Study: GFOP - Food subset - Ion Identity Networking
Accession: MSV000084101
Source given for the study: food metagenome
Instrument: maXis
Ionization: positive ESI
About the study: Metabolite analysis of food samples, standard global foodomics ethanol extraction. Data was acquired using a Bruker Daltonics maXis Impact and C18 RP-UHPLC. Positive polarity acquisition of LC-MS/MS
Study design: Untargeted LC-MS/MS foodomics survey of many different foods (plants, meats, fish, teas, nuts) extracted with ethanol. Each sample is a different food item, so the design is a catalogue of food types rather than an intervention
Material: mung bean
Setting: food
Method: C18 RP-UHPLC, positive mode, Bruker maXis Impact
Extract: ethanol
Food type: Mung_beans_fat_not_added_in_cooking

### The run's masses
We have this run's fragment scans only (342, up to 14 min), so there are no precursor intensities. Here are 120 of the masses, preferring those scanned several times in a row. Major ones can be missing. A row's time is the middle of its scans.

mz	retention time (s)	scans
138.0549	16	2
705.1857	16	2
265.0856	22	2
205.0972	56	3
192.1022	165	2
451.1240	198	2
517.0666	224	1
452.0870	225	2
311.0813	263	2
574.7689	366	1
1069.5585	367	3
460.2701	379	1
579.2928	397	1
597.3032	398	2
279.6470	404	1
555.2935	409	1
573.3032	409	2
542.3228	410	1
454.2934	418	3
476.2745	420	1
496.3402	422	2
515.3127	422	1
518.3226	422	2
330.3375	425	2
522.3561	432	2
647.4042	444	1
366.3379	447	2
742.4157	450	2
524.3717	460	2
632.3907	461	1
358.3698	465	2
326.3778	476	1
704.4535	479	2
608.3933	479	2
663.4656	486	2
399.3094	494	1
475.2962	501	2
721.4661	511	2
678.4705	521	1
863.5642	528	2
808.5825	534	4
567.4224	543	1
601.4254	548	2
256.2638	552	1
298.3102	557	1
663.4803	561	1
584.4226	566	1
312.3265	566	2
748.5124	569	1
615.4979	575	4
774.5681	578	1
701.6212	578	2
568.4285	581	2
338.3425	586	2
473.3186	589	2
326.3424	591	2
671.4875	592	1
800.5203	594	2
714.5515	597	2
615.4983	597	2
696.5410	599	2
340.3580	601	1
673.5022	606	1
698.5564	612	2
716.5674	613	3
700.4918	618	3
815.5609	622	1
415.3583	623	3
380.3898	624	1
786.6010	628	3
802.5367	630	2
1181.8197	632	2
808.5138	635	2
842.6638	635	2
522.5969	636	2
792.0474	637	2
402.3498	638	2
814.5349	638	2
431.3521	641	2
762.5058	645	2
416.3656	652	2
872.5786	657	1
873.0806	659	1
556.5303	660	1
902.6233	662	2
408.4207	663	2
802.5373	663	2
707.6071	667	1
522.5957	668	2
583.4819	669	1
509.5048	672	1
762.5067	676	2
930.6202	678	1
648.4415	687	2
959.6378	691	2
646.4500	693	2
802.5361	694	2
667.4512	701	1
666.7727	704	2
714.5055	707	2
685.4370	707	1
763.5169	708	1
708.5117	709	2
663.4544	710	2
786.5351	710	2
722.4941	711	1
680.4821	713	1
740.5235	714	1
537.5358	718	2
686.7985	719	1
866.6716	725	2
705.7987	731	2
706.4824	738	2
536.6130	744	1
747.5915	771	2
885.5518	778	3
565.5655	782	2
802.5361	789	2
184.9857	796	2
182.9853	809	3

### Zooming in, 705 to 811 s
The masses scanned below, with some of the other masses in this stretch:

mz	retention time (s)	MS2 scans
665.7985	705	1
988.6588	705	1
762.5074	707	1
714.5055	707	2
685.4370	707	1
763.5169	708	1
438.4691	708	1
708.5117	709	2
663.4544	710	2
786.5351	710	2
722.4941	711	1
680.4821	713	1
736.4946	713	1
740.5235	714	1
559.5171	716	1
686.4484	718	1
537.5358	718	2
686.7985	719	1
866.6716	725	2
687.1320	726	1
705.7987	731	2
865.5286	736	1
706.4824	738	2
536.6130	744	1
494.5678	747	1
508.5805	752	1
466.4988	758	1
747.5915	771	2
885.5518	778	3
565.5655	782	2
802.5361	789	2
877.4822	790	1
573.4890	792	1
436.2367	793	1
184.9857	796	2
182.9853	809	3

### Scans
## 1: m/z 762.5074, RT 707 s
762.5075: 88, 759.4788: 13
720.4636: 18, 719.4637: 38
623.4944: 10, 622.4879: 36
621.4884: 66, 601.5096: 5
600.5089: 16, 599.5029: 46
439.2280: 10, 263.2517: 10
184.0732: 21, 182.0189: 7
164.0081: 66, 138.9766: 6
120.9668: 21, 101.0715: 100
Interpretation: Losses from the precursor: C2H8NO4P to 621.4884. Fragment formulas: 719.4637 C39H69NaO8P+, 164.0081 C2H8NNaO4P+. Ion formula C41H74NNaO8P+; adduct and structure open. Class: Glycerophospholipids.

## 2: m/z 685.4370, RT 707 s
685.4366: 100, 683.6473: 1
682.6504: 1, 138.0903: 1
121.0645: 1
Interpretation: Ion formula C42H63NaO4P+; adduct and structure open. This ion alone may not settle the call.

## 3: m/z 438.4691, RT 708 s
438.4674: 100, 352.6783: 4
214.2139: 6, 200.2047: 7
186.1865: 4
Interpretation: Best ion formula, uncertain: C29H60NO+. This scan alone may not settle the call.

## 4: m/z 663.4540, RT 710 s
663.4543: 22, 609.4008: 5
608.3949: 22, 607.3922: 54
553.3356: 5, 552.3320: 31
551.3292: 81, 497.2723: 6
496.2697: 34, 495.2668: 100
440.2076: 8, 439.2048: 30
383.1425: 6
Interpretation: Fragment formulas: 607.3922 C38H56O4P+, 551.3292 C34H48O4P+, 495.2668 C30H40O4P+, 439.2048 C26H32O4P+. Neutral formula C42H63O4P ([M+H]+); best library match Tris(2,4-di-tert-butylphenyl)phosphate, SMILES CC(C)(C)c1ccc(OP(=O)(Oc2ccc(C(C)(C)C)cc2C(C)(C)C)Oc2ccc(C(C)(C)C)cc2C(C)(C)C)c(C(C)(C)C)c1. (Organic phosphoric acids and derivatives)

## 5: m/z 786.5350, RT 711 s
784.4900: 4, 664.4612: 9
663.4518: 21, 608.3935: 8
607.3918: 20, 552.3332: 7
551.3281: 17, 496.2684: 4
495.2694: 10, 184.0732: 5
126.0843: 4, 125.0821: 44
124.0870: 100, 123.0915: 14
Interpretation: Fragments with one fitting formula: 125.0821 C5H9N4+, 124.0870 C6H10N3+, 123.0915 C7H11N2+. No confident formula. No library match.

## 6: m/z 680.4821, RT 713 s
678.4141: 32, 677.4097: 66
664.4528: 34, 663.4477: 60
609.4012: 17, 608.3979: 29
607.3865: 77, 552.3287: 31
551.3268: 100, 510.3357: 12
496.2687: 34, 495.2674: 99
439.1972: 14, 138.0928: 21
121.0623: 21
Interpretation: Elutes with scan 4, and the two masses fit one molecule, C42H63O4P, as [M+H]+ there and [M+NH4]+ here. The ion is then C42H67NO4P+.

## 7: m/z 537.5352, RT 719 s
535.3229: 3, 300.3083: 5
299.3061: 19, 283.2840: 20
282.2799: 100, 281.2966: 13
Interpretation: [M+H]+ of C34H68N2O2; a weak lead is N-[2-(hexadecanoylamino)ethyl]hexadecanamide, CCCCCCCCCCCCCCCC(=O)NCCNC(=O)CCCCCCCCCCCCCCC or something close to it. Class: Fatty Acyls. This scan alone may not settle the call.

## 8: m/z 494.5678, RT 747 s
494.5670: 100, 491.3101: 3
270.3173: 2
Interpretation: Best ion formula, uncertain: C34H72N+. This scan alone may not settle the call.

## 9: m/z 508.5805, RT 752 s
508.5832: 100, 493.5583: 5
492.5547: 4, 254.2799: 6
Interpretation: Likely inorganic or metal-containing ion. This scan alone may not settle the call.

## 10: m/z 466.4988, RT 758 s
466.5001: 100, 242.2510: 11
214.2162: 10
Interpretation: Ion formula C31H64NO+; adduct and structure open.

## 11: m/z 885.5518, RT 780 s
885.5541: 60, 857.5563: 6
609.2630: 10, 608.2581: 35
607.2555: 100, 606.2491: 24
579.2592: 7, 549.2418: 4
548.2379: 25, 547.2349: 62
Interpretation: Fragment formulas: 607.2555 C35H35N4O6+, 547.2349 C33H31N4O4+. C55H73N4O6+; most likely C55H72N4O6 as [M+H]+. No structure assigned. Class: Tetrapyrroles and derivatives.

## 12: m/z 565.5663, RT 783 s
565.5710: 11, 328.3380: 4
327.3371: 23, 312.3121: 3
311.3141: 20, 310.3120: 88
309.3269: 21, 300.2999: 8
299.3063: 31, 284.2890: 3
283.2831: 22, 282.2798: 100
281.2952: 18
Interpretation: Assigned product ions: 299.3063 C18H39N2O+, 282.2798 C18H36NO+. [M+H]+ of C36H72N2O2; probably N-[2-(hexadecanoylamino)ethyl]octadecanamide, CCCCCCCCCCCCCCCCCC(=O)NCCNC(=O)CCCCCCCCCCCCCCC or a near isomer. Class: Fatty Acyls.

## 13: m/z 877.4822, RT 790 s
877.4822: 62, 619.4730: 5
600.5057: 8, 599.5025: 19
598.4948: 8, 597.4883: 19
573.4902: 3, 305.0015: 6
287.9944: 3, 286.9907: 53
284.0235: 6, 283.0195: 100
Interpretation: Peaks explained: 619.4730 C41H63O4+, 597.4883 C39H65O4+, 283.0195 C6H13NaO9P+. Tentatively the lipid PI 36:6 (C45H75O13P, [M+Na]+).

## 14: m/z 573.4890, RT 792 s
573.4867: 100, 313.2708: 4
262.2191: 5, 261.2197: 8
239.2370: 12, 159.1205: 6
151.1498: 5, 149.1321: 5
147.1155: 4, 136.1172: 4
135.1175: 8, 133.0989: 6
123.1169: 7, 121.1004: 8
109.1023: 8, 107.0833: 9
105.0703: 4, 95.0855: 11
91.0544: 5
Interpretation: Peaks explained: 239.2370 C16H31O+, 95.0855 C7H11+. Best ion formula, uncertain: C37H65O4+.

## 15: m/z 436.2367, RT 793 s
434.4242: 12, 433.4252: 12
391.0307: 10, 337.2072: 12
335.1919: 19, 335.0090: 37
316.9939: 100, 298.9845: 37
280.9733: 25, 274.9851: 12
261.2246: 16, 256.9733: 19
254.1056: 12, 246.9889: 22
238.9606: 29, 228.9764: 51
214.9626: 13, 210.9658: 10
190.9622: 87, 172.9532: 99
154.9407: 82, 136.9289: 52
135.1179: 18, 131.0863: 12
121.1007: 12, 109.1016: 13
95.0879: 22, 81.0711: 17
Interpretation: Fragments with one fitting formula: 121.1007 C9H13+, 109.1016 C8H13+. No confident formula. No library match.

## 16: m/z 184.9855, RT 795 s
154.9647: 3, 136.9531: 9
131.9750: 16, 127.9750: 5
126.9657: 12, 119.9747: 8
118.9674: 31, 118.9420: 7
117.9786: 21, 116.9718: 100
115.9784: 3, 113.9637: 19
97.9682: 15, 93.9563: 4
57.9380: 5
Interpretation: Likely inorganic or metal-containing ion.

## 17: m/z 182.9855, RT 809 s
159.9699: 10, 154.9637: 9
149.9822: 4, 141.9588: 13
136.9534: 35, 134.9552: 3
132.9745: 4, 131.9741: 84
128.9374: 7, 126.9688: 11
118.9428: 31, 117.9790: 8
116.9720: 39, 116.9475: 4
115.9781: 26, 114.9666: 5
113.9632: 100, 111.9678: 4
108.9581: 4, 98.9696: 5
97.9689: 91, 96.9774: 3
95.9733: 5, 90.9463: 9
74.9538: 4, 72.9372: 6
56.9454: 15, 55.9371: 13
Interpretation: Likely inorganic or metal-containing ion.

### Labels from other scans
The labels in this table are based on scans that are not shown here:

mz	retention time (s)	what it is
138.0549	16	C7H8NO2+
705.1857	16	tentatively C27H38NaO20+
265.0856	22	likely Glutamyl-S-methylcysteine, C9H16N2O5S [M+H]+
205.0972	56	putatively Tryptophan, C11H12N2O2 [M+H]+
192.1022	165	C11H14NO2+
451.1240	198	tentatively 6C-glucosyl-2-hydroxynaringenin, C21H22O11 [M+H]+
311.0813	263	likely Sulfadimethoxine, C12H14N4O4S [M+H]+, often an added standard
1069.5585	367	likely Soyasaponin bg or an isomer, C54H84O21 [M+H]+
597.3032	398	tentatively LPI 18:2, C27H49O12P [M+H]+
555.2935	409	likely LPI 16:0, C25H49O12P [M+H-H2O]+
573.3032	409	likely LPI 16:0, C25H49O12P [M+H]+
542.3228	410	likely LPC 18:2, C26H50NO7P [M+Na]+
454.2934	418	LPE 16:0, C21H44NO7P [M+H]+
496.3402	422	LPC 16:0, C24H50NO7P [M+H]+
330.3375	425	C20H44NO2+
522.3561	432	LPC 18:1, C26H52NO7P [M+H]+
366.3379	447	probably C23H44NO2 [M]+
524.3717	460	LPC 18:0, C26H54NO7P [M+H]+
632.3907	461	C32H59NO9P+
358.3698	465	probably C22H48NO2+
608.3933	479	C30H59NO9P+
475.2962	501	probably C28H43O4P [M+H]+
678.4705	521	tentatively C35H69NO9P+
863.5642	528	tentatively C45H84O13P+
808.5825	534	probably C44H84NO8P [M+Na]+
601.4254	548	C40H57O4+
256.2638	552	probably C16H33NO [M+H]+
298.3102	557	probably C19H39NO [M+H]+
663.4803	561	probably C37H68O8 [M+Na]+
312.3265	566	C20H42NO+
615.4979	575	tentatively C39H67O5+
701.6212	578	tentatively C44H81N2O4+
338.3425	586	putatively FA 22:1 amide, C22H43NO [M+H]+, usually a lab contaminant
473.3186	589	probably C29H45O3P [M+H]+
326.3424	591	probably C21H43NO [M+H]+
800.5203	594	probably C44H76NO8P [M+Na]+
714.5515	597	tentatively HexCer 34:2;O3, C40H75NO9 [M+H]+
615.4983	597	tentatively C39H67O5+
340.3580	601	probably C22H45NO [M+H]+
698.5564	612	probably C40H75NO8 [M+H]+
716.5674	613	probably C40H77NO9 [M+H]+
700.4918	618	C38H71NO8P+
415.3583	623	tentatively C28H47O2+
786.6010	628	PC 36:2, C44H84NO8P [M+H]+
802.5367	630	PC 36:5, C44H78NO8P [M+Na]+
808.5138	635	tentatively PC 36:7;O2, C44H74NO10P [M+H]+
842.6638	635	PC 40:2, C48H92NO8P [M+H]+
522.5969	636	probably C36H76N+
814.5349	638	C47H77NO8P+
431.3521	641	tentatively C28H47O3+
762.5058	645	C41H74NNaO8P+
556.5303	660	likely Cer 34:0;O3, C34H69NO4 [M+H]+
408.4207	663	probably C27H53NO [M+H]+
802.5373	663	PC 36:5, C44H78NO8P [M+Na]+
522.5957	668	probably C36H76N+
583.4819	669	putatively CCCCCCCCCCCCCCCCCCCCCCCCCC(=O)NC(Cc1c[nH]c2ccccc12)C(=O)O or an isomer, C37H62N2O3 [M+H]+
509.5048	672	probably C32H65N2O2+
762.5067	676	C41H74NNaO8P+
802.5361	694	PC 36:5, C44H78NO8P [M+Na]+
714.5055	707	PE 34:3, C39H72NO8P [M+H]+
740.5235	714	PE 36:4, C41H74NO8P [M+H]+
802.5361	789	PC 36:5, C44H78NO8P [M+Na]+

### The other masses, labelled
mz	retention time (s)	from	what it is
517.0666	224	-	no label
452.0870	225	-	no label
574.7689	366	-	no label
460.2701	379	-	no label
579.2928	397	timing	probably [M+H-H2O]+ of the molecule that gives 597.3032 (tentatively LPI 18:2)
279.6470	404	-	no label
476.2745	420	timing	probably [M+Na]+ of the molecule that gives 454.2934 (LPE 16:0)
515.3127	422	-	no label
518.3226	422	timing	probably [M+Na]+ of the molecule that gives 496.3402 (LPC 16:0)
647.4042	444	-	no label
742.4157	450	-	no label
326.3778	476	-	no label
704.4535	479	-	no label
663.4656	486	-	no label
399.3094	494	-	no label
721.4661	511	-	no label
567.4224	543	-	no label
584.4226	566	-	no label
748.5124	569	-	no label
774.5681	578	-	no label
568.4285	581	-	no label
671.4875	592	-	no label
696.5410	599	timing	probably [M+H-H2O]+ of the molecule that gives 714.5515 (tentatively HexCer 34:2;O3)
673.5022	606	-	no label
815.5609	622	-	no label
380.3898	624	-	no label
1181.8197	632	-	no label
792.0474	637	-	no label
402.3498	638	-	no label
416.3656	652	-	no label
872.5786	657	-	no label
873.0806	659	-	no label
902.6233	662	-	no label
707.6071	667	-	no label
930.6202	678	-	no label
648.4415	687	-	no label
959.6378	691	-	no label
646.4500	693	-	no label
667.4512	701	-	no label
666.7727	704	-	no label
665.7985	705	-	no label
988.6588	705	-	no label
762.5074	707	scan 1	C41H74NNaO8P+
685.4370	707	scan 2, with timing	probably [M+Na]+ of the molecule that gives 663.4544 (putatively Tris(2,4-di-tert-butylphenyl)phosphate), usually a lab contaminant
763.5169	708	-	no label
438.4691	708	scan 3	tentatively C29H60NO+
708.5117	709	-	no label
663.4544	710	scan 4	putatively Tris(2,4-di-tert-butylphenyl)phosphate, C42H63O4P [M+H]+, usually a lab contaminant
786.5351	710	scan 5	no label
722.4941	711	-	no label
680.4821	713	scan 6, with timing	probably [M+NH4]+ of the molecule that gives 663.4544 (putatively Tris(2,4-di-tert-butylphenyl)phosphate), usually a lab contaminant
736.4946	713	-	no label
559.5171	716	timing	probably [M+Na]+ of the molecule that gives 537.5358 (tentatively N-[2-(hexadecanoylamino)ethyl]hexadecanamide or an isomer), usually a lab contaminant
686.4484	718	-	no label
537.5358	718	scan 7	tentatively N-[2-(hexadecanoylamino)ethyl]hexadecanamide or an isomer, C34H68N2O2 [M+H]+, usually a lab contaminant
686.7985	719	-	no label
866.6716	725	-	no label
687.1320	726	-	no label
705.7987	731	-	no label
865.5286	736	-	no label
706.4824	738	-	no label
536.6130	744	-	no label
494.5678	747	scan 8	tentatively C34H72N+
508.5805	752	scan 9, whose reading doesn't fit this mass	no label
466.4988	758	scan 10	probably C31H64NO+
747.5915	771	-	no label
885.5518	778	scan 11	probably C55H72N4O6 [M+H]+
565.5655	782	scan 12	likely N-[2-(hexadecanoylamino)ethyl]octadecanamide or an isomer, C36H72N2O2 [M+H]+, usually a lab contaminant
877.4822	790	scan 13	tentatively PI 36:6, C45H75O13P [M+Na]+
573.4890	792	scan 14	tentatively C37H65O4+
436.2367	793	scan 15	no label
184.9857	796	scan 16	probably an inorganic or metal-containing ion
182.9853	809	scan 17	probably an inorganic or metal-containing ion

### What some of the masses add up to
- At 398 s, 2 masses probably come from one molecule, tentatively LPI 18:2 (C27H49O12P): 597.3032 [M+H]+ and 579.2928 [M+H-H2O]+.
- At 418 s, 2 masses probably come from one molecule, LPE 16:0 (C21H44NO7P): 454.2934 [M+H]+ and 476.2745 [M+Na]+.
- At 422 s, 2 masses probably come from one molecule, LPC 16:0 (C24H50NO7P): 496.3402 [M+H]+ and 518.3226 [M+Na]+.
- At 597 s, 2 masses probably come from one molecule, tentatively HexCer 34:2;O3 (C40H75NO9): 714.5515 [M+H]+ and 696.5410 [M+H-H2O]+.
- At 710 s, 3 masses probably come from one molecule, putatively Tris(2,4-di-tert-butylphenyl)phosphate (C42H63O4P), usually a lab contaminant: 663.4544 [M+H]+, 685.4370 [M+Na]+ and 680.4821 [M+NH4]+.
- At 718 s, 2 masses probably come from one molecule, tentatively N-[2-(hexadecanoylamino)ethyl]hexadecanamide or an isomer (C34H68N2O2), usually a lab contaminant: 537.5358 [M+H]+ and 559.5171 [M+Na]+.